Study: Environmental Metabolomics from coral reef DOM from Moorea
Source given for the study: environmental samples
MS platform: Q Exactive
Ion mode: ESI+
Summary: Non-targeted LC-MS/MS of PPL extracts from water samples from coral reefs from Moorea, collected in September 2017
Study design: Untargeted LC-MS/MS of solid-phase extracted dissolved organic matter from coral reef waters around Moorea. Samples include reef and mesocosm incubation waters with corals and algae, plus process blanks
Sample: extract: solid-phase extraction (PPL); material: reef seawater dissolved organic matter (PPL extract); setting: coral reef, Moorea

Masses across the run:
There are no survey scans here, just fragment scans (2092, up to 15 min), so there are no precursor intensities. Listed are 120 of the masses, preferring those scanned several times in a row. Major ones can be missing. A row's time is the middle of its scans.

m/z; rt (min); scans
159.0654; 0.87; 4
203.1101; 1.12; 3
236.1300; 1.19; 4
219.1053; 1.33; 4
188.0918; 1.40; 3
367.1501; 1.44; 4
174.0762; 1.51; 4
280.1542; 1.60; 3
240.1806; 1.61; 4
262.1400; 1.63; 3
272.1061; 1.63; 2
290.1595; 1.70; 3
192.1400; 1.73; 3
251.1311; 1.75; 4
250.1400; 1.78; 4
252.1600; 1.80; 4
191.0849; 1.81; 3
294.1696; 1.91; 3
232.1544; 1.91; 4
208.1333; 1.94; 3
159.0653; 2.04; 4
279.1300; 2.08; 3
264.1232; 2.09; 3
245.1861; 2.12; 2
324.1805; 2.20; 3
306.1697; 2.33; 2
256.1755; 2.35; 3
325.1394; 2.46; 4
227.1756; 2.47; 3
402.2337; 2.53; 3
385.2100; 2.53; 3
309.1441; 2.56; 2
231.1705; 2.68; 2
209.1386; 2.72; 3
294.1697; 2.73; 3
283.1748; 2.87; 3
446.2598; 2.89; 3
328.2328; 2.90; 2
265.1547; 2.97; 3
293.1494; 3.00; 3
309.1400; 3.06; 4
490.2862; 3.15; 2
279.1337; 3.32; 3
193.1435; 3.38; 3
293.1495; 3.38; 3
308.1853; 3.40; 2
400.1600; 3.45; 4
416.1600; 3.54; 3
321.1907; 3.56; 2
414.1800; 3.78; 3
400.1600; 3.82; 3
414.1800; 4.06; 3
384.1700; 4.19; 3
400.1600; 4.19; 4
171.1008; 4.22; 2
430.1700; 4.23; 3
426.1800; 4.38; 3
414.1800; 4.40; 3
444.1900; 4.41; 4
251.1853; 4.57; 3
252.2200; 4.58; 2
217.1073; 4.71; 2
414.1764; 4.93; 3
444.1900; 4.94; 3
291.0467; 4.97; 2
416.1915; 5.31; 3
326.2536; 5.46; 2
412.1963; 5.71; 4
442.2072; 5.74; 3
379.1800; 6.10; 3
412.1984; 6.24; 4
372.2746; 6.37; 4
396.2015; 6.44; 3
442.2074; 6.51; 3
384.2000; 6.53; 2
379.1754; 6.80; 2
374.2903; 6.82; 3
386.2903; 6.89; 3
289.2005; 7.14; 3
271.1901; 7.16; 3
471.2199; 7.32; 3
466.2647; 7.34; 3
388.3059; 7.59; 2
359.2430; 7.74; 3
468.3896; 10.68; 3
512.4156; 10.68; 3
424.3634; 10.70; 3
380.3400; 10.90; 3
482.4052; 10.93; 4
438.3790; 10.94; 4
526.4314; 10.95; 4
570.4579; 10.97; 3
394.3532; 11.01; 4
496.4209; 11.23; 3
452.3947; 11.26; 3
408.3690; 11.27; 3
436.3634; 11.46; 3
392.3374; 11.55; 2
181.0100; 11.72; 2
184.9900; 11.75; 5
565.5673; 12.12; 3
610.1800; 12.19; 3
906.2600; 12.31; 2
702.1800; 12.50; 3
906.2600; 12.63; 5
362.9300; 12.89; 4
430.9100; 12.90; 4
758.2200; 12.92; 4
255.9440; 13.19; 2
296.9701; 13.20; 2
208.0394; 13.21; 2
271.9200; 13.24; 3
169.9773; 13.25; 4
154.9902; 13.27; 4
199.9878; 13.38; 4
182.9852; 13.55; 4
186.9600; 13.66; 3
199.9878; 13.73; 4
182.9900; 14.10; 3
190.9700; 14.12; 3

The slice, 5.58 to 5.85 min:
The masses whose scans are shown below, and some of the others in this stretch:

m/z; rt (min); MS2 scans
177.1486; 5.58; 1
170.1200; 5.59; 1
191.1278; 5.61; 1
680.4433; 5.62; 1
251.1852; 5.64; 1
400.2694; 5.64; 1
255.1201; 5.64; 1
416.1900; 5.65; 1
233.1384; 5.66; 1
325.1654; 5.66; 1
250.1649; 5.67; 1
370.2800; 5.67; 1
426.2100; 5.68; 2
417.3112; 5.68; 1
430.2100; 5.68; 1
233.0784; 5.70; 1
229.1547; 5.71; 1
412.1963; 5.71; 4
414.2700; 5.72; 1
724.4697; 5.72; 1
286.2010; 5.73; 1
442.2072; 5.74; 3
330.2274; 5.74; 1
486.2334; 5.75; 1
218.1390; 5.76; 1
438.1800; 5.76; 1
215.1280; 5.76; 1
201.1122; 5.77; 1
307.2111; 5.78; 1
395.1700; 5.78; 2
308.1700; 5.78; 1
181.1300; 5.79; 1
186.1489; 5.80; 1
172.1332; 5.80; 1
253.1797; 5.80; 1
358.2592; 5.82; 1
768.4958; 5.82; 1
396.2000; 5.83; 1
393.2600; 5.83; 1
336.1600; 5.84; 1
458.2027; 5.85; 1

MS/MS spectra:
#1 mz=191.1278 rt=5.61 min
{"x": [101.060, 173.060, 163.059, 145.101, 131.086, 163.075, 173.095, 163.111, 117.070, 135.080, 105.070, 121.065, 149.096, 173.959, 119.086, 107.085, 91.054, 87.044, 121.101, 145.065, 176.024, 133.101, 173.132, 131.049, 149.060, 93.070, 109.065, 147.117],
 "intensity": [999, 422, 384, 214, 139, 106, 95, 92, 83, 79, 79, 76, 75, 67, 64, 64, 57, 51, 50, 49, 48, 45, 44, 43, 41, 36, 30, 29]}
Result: C9H19O4+; most likely C9H18O4 as [M+H]+. No structure assigned.

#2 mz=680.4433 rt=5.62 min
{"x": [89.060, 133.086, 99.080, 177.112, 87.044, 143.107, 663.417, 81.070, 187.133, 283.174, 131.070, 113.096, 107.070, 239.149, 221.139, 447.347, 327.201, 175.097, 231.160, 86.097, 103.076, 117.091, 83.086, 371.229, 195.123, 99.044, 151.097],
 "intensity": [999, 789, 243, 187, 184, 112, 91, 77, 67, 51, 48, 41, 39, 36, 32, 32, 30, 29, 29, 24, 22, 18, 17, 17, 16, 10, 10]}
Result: Tentatively OCCOCCOCCOCCOCCOCCOCCCCOCCOCCOCCOCCOCCOCCOCCO or a related isomer (C30H62O15, [M+NH4]+). (p = 0.52). Class: Organooxygen compounds.
Peaks:
- 81.070 C6H9+
- 87.044 C4H7O2+
- 89.060 C4H9O2+
- 99.080 C6H11O+
- 113.096 C7H13O+
- 131.070 C6H11O3+
- 133.086 C6H13O3+
- 143.107 C8H15O2+
- 177.112 C8H17O4+
- 187.133 C10H19O3+
- 663.417 C30H63O15+ loss of NH3

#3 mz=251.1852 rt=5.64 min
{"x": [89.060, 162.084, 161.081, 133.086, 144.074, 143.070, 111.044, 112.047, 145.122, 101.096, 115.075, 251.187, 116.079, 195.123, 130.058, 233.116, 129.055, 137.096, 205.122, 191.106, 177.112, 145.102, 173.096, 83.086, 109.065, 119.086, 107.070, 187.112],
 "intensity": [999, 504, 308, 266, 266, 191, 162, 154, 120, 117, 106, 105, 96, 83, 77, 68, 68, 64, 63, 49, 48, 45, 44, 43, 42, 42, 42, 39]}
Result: [M+H]+ of C12H26O5; best candidate, uncertain: Tetraethyleneglycol monobutyl ether, CCCCOCCOCCOCCOCCO. (p = 0.51). Class: Organooxygen compounds.
Possible structures for C12H26O5 [M+H]+ (probability):
- Tetraethyleneglycol monobutyl ether, CCCCOCCOCCOCCOCCO: 51%
- something else: 49%
Peaks:
- 83.086 C6H11+
- 89.060 C4H9O2+
- 101.096 C6H13O+
- 107.070 C4H11O3+
- 109.065 C7H9O+
- 111.044 C6H7O2+
- 115.075 C6H11O2+
- 119.086 C9H11+
- 129.055 C6H9O3+
- 133.086 C6H13O3+
- 137.096 C9H13O+
- 145.122 C8H17O2+
- 177.112 C8H17O4+ loss of C4H10O
- 195.123 C8H19O5+ loss of C4H8
- 251.187 C12H27O5+ (precursor)

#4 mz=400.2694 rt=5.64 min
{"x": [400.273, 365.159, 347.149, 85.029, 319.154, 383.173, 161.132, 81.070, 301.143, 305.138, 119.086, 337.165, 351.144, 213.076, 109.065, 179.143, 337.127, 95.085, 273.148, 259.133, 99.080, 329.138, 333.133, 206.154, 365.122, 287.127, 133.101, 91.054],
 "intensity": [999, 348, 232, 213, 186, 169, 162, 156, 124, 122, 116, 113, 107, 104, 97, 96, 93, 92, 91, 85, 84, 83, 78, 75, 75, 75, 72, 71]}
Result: Small ions: 161.132 C12H17+, 133.101 C10H13+, 119.086 C9H11+, 109.065 C7H9O+, 99.080 C6H11O+, 95.085 C7H11+, 91.054 C7H7+, 85.029 C4H5O2+, 81.070 C6H9+.

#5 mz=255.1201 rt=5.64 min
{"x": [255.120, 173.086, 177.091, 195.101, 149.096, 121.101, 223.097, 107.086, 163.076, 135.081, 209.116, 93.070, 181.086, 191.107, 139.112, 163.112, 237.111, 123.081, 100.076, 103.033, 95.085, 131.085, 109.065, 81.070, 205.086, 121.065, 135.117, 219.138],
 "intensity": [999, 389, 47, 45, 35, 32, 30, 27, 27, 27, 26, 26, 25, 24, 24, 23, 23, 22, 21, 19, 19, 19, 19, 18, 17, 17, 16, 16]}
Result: Tentative composition C11H20NaO5+. A better scan would help confirm this.

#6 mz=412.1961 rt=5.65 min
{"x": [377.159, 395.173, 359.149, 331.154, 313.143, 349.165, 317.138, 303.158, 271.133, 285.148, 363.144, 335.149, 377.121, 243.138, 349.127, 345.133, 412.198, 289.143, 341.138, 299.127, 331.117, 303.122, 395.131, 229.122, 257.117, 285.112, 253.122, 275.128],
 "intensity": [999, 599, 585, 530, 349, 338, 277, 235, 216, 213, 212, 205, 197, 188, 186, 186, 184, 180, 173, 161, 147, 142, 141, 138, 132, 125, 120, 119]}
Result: C20H30NO8+; most likely C20H26O8 as [M+NH4]+. No structure assigned. (p = 0.95).
Peaks:
- 229.122 C15H17O2+
- 243.138 C16H19O2+
- 253.122 C17H17O2+
- 271.133 C17H19O3+
- 275.128 C16H19O4+
- 285.112 C17H17O4+
- 285.148 C18H21O3+
- 289.143 C17H21O4+
- 299.127 C18H19O4+
- 303.122 C17H19O5+
- 303.158 C18H23O4+
- 313.143 C19H21O4+
- 317.138 C18H21O5+
- 331.117 C18H19O6+
- 331.154 C19H23O5+
- 335.149 C18H23O6+ loss of C2H7NO2
- 341.138 C20H21O5+
- 345.133 C19H21O6+
- 349.127 C18H21O7+
- 349.165 C19H25O6+ loss of CH5NO2
- 359.149 C20H23O6+ loss of 2 H2O + NH3
- 363.144 C19H23O7+
- 377.159 C20H25O7+ loss of H2O + NH3
- 412.198 C20H30NO8+ (precursor)

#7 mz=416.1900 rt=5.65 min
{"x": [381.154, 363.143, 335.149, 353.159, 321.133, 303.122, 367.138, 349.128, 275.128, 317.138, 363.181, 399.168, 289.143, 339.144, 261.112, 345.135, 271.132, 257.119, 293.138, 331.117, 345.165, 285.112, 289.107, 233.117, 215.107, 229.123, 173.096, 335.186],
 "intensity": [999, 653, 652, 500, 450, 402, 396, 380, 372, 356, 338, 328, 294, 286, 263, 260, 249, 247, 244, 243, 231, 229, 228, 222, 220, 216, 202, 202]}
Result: C19H30NO9+; most likely C19H26O9 as [M+NH4]+. No structure assigned. (p = 0.89).
Peaks:
- 173.096 C12H13O+
- 215.107 C14H15O2+
- 233.117 C14H17O3+
- 271.132 C17H19O3+
- 275.128 C16H19O4+
- 285.112 C17H17O4+
- 289.107 C16H17O5+
- 289.143 C17H21O4+
- 293.138 C16H21O5+
- 303.122 C17H19O5+
- 317.138 C18H21O5+
- 321.133 C17H21O6+
- 331.117 C18H19O6+
- 335.149 C18H23O6+
- 339.144 C17H23O7+ loss of C2H7NO2
- 349.128 C18H21O7+
- 353.159 C18H25O7+ loss of CH5NO2
- 363.143 C19H23O7+ loss of 2 H2O + NH3
- 367.138 C18H23O8+
- 381.154 C19H25O8+ loss of H2O + NH3

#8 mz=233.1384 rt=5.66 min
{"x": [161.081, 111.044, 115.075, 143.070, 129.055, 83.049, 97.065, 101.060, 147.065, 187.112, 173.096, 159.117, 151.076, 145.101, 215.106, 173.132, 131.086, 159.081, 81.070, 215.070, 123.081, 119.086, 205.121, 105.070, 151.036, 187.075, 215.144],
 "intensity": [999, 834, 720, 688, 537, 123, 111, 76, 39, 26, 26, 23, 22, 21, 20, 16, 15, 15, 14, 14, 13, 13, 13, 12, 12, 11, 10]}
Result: C11H21O5+; most likely C11H20O5 as [M+H]+. No structure assigned. (p = 1.00).
Possible structures for C11H20O5 [M+H]+ (probability):
- 6-O-(4-hydroxybutyl) 1-O-methyl hexanedioate, COC(=O)CCCCC(=O)OCCCCO: 24%
- 7-(4-hydroxybutoxy)-7-oxoheptanoic acid, O=C(O)CCCCCC(=O)OCCCCO: 16%
- neopentyl glycol adipate, CC(C)(CO)COC(=O)CCCCC(=O)O: 3%
- something else: 57%
Peaks:
- 83.049 C5H7O+
- 97.065 C6H9O+
- 101.060 C5H9O2+
- 111.044 C6H7O2+
- 115.075 C6H11O2+
- 129.055 C6H9O3+
- 143.070 C7H11O3+ loss of C4H10O2
- 161.081 C7H13O4+ loss of C4H8O

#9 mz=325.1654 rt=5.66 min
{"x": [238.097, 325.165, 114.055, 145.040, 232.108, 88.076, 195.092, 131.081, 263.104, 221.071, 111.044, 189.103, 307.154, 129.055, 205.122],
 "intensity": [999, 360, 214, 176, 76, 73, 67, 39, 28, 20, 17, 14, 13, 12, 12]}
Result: Reads as calcium adduct ion (CaC12H28N3O3Na+). (p = 0.56)

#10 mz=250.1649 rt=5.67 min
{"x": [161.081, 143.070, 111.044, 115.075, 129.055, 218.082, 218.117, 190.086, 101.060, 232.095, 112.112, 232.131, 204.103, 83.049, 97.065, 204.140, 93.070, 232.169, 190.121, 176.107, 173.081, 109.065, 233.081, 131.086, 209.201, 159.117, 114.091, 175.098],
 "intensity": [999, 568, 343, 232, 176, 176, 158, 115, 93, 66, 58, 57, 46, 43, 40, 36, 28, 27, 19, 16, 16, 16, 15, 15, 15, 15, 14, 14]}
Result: Comes out with scan 8, and together they fit one molecule, C11H20O5, as [M+H]+ there and [M+NH4]+ here. So this ion is probably C11H24NO5+.
Possible structures for C11H20O5 [M+NH4]+ (probability):
- 7-(4-hydroxybutoxy)-7-oxoheptanoic acid, O=C(O)CCCCCC(=O)OCCCCO: 11%
- 6-O-(4-hydroxybutyl) 1-O-methyl hexanedioate, COC(=O)CCCCC(=O)OCCCCO: 8%
- something else: 81%
Peaks:
- 83.049 C5H7O+
- 97.065 C6H9O+
- 101.060 C5H9O2+
- 111.044 C6H7O2+
- 115.075 C6H11O2+
- 129.055 C6H9O3+
- 161.081 C7H13O4+ loss of C4H11NO

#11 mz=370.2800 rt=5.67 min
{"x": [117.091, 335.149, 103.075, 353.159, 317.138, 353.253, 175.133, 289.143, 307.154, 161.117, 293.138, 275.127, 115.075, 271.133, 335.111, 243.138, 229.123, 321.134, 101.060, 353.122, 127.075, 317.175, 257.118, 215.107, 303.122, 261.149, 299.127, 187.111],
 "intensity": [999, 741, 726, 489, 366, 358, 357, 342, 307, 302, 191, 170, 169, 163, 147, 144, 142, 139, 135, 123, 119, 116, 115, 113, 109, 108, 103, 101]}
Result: C17H40NO7+; most likely C17H36O7 as [M+NH4]+. No structure assigned. Much of the strong signal is not assigned to this ion.

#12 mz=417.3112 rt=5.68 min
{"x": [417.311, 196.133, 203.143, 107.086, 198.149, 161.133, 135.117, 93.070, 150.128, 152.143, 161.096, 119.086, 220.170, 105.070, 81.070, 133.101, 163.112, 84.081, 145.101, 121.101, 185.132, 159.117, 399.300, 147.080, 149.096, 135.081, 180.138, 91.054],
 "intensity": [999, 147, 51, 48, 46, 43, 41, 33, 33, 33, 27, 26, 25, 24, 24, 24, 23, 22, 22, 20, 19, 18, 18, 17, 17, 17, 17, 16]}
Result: C25H41N2O3+; most likely C25H40N2O3 as [M+H]+. No structure assigned. (p = 0.90).
Peaks:
- 81.070 C6H9+
- 84.081 C5H10N+
- 91.054 C7H7+
- 93.070 C7H9+
- 105.070 C8H9+
- 107.086 C8H11+
- 119.086 C9H11+
- 121.101 C9H13+
- 133.101 C10H13+
- 135.081 C9H11O+
- 135.117 C10H15+
- 145.101 C11H13+
- 147.080 C10H11O+
- 149.096 C10H13O+
- 150.128 C10H16N+
- 152.143 C10H18N+
- 159.117 C12H15+
- 161.096 C11H13O+
- 161.133 C12H17+
- 163.112 C11H15O+
- 180.138 C11H18NO+
- 185.132 C14H17+
- 196.133 C11H18NO2+
- 198.149 C11H20NO2+
- 203.143 C14H19O+
- 220.170 C14H22NO+
- 399.300 C25H39N2O2+ loss of H2O
- 417.311 C25H41N2O3+ (precursor)

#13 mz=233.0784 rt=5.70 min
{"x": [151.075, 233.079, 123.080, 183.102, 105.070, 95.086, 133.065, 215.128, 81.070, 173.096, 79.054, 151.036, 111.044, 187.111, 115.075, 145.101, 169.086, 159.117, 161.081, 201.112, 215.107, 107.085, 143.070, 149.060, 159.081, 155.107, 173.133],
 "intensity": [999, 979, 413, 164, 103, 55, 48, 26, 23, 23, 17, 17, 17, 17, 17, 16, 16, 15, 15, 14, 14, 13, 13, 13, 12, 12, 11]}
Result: Tentative composition C11H14NaO4+. (p = 0.50).
Peaks:
- 95.086 C7H11+
- 105.070 C8H9+
- 123.080 C8H11O+
- 133.065 C9H9O+
- 151.075 C9H11O2+ loss of C2H3NaO2
- 233.079 C11H14NaO4+ (precursor)

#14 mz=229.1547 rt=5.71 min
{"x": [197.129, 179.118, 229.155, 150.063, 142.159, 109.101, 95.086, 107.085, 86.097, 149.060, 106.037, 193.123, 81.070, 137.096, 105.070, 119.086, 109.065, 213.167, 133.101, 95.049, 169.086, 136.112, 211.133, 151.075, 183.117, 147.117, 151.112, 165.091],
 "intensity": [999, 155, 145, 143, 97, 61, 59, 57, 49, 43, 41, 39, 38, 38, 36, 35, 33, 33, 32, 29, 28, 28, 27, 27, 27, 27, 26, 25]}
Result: C11H21N2O3+; most likely C11H20N2O3 as [M+H]+. No structure assigned. (p = 0.97).
Possible structures for C11H20N2O3 [M+H]+ (probability):
- Desthiobiotin methyl ester, COC(=O)CCCCCC1NC(=O)NC1C: 27%
- something else: 73%
Peaks:
- 86.097 C5H12N+
- 95.086 C7H11+
- 107.085 C8H11+
- 109.101 C8H13+
- 142.159 C9H20N+ loss of C2HNO3
- 179.118 C10H15N2O+
- 197.129 C10H17N2O2+ loss of CH4O
- 229.155 C11H21N2O3+ (precursor)

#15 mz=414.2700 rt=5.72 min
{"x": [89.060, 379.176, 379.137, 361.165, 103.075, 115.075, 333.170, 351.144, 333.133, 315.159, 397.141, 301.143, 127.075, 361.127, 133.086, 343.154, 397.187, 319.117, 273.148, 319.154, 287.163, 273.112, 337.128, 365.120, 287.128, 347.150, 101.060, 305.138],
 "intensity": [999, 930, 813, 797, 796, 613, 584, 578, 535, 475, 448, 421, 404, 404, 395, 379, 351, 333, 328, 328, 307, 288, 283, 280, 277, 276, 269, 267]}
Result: The ion is C18H40NO9+. A better scan would help confirm this. Much of the strong signal is not assigned to this ion.

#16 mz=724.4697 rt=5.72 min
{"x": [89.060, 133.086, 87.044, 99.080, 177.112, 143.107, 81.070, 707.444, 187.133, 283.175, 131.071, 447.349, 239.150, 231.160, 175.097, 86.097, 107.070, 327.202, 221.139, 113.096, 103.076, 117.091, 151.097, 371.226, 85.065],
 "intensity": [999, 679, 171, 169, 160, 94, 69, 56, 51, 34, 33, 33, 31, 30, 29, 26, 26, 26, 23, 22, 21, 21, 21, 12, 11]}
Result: Tentative composition C32H70NO16+. (p = 0.59).
Possible structures for C32H66O16 [M+NH4]+ (probability):
- OCCOCCOCCOCCOCCOCCOCCOCCCCOCCOCCOCCOCCOCCOCCOCCO (in silico): 11%
- CCOCCOCCOCCOCCOCCOCCOCCOCCOCCOCCOCCOCCOCCOCCOCCO: 4%
- something else: 85%
Peaks:
- 81.070 C6H9+
- 87.044 C4H7O2+
- 89.060 C4H9O2+
- 99.080 C6H11O+
- 133.086 C6H13O3+
- 143.107 C8H15O2+
- 177.112 C8H17O4+
- 187.133 C10H19O3+
- 707.444 C32H67O16+ loss of NH3

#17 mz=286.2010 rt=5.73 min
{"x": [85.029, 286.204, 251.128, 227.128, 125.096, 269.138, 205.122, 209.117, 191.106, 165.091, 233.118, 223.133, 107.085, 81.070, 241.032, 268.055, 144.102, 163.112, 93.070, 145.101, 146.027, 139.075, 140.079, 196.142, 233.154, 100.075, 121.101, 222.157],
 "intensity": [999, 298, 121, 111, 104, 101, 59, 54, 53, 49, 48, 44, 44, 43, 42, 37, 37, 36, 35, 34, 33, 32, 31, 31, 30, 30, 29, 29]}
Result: Lipid: CAR 8:1 (C15H27NO4, [M+H]+).
Peaks:
- 81.070 C6H9+
- 85.029 C4H5O2+
- 107.085 C8H11+
- 125.096 C8H13O+
- 191.106 C12H15O2+
- 205.122 C13H17O2+
- 209.117 C12H17O3+
- 223.133 C13H19O3+
- 227.128 C12H19O4+ loss of C3H9N
- 286.204 C15H28NO4+ (precursor)

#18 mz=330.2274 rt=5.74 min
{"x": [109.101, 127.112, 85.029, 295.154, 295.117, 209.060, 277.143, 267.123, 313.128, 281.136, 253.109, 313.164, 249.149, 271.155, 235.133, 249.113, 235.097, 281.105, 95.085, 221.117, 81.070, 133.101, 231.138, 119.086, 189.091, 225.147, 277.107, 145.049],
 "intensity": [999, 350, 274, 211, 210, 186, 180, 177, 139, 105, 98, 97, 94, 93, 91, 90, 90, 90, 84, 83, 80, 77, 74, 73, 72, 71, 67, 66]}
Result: Tentative composition C17H32NO5+. (p = 0.72).
Peaks:
- 81.070 C6H9+
- 85.029 C4H5O2+
- 95.085 C7H11+
- 109.101 C8H13+
- 119.086 C9H11+
- 127.112 C8H15O+
- 133.101 C10H13+
- 145.049 C6H9O4+
- 231.138 C15H19O2+
- 235.133 C14H19O3+
- 249.149 C15H21O3+
- 271.155 C14H23O5+ loss of C3H9N

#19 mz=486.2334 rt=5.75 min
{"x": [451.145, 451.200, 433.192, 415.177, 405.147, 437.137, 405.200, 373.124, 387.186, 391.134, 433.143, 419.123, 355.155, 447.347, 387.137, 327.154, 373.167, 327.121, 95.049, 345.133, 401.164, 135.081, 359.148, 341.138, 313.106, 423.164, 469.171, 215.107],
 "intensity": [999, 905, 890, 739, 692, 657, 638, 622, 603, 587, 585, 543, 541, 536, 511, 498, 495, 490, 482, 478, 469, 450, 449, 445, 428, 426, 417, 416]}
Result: Tentative composition C23H36NO10+.

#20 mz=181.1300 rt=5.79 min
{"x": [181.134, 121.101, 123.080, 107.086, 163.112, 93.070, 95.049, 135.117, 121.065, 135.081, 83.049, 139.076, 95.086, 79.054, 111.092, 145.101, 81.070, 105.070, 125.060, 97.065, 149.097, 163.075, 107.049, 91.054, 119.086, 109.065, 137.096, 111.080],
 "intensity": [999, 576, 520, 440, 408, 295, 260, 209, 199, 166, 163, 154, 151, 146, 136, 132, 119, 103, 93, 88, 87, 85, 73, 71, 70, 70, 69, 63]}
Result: No confident match or formula.

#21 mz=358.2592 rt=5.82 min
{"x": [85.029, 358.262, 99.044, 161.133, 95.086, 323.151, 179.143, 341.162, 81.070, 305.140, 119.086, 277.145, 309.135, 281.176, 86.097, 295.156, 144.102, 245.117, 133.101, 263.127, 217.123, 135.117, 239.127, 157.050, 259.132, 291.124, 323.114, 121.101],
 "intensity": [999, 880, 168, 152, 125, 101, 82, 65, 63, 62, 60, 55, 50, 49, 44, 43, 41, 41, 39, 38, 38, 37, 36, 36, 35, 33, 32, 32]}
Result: acylcarnitine; CAR 12:1;O; C19H35NO5; [M+H]+.
Peaks:
- 81.070 C6H9+
- 85.029 C4H5O2+
- 86.097 C5H12N+
- 95.086 C7H11+
- 99.044 C5H7O2+
- 119.086 C9H11+
- 144.102 C7H14NO2+
- 161.133 C12H17+
- 179.143 C12H19O+
- 358.262 C19H36NO5+ (precursor)

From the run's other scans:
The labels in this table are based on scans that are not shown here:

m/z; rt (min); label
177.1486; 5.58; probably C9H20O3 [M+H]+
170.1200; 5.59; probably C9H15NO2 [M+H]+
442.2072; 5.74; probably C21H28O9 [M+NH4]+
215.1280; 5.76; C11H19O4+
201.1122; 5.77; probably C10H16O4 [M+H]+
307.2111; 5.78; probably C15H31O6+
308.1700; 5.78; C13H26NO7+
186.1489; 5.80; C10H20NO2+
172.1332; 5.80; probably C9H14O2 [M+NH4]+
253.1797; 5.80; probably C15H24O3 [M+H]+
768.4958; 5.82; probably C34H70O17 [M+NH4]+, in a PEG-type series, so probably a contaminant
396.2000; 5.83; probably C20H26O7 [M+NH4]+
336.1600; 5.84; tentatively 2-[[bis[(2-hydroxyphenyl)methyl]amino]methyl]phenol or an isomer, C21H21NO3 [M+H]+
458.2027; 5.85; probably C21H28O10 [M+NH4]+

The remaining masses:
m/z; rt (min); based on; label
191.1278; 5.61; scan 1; probably C9H18O4 [M+H]+
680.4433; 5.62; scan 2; tentatively OCCOCCOCCOCCOCCOCCOCCCCOCCOCCOCCOCCOCCOCCOCCO or an isomer, C30H62O15 [M+NH4]+, usually a lab contaminant
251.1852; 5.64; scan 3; tentatively Tetraethyleneglycol monobutyl ether, C12H26O5 [M+H]+, usually a lab contaminant
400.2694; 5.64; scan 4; unlabelled
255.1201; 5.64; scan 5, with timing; probably [M+Na]+ of the molecule that gives 233.1384 (C11H20O5)
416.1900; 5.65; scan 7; probably C19H26O9 [M+NH4]+
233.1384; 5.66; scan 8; probably C11H20O5 [M+H]+
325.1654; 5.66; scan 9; probably a calcium adduct ion
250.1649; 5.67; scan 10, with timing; probably [M+NH4]+ of the molecule that gives 233.1384 (C11H20O5)
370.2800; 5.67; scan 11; probably C17H36O7 [M+NH4]+ (the spectrum may be mixed)
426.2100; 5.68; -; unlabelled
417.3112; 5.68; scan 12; probably C25H40N2O3 [M+H]+
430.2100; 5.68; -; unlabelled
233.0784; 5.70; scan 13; tentatively C11H14NaO4+
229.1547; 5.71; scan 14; probably C11H20N2O3 [M+H]+
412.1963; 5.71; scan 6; probably C20H26O8 [M+NH4]+
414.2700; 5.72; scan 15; probably C18H40NO9+ (the spectrum may be mixed)
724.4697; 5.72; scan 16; tentatively C32H70NO16+, in a PEG-type series, so probably a contaminant
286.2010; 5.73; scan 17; CAR 8:1, C15H27NO4 [M+H]+
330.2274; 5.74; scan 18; tentatively C17H32NO5+
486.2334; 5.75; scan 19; tentatively C23H36NO10+
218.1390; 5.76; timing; probably [M+NH4]+ of the molecule that gives 201.1122 (C10H16O4)
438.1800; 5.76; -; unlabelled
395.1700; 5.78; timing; probably [M+H]+ of the molecule that gives 412.1963 (C20H26O8)
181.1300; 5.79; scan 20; unlabelled
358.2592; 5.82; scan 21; CAR 12:1;O, C19H35NO5 [M+H]+
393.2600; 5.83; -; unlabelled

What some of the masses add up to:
- At 5.66 min, 3 masses probably come from one molecule, C11H20O5: 233.1384 [M+H]+, 255.1201 [M+Na]+ and 250.1649 [M+NH4]+.
- At 5.71 min, 2 masses probably come from one molecule, C20H26O8: 412.1963 [M+NH4]+ and 395.1700 [M+H]+.
- At 5.77 min, 2 masses probably come from one molecule, C10H16O4: 201.1122 [M+H]+ and 218.1390 [M+NH4]+.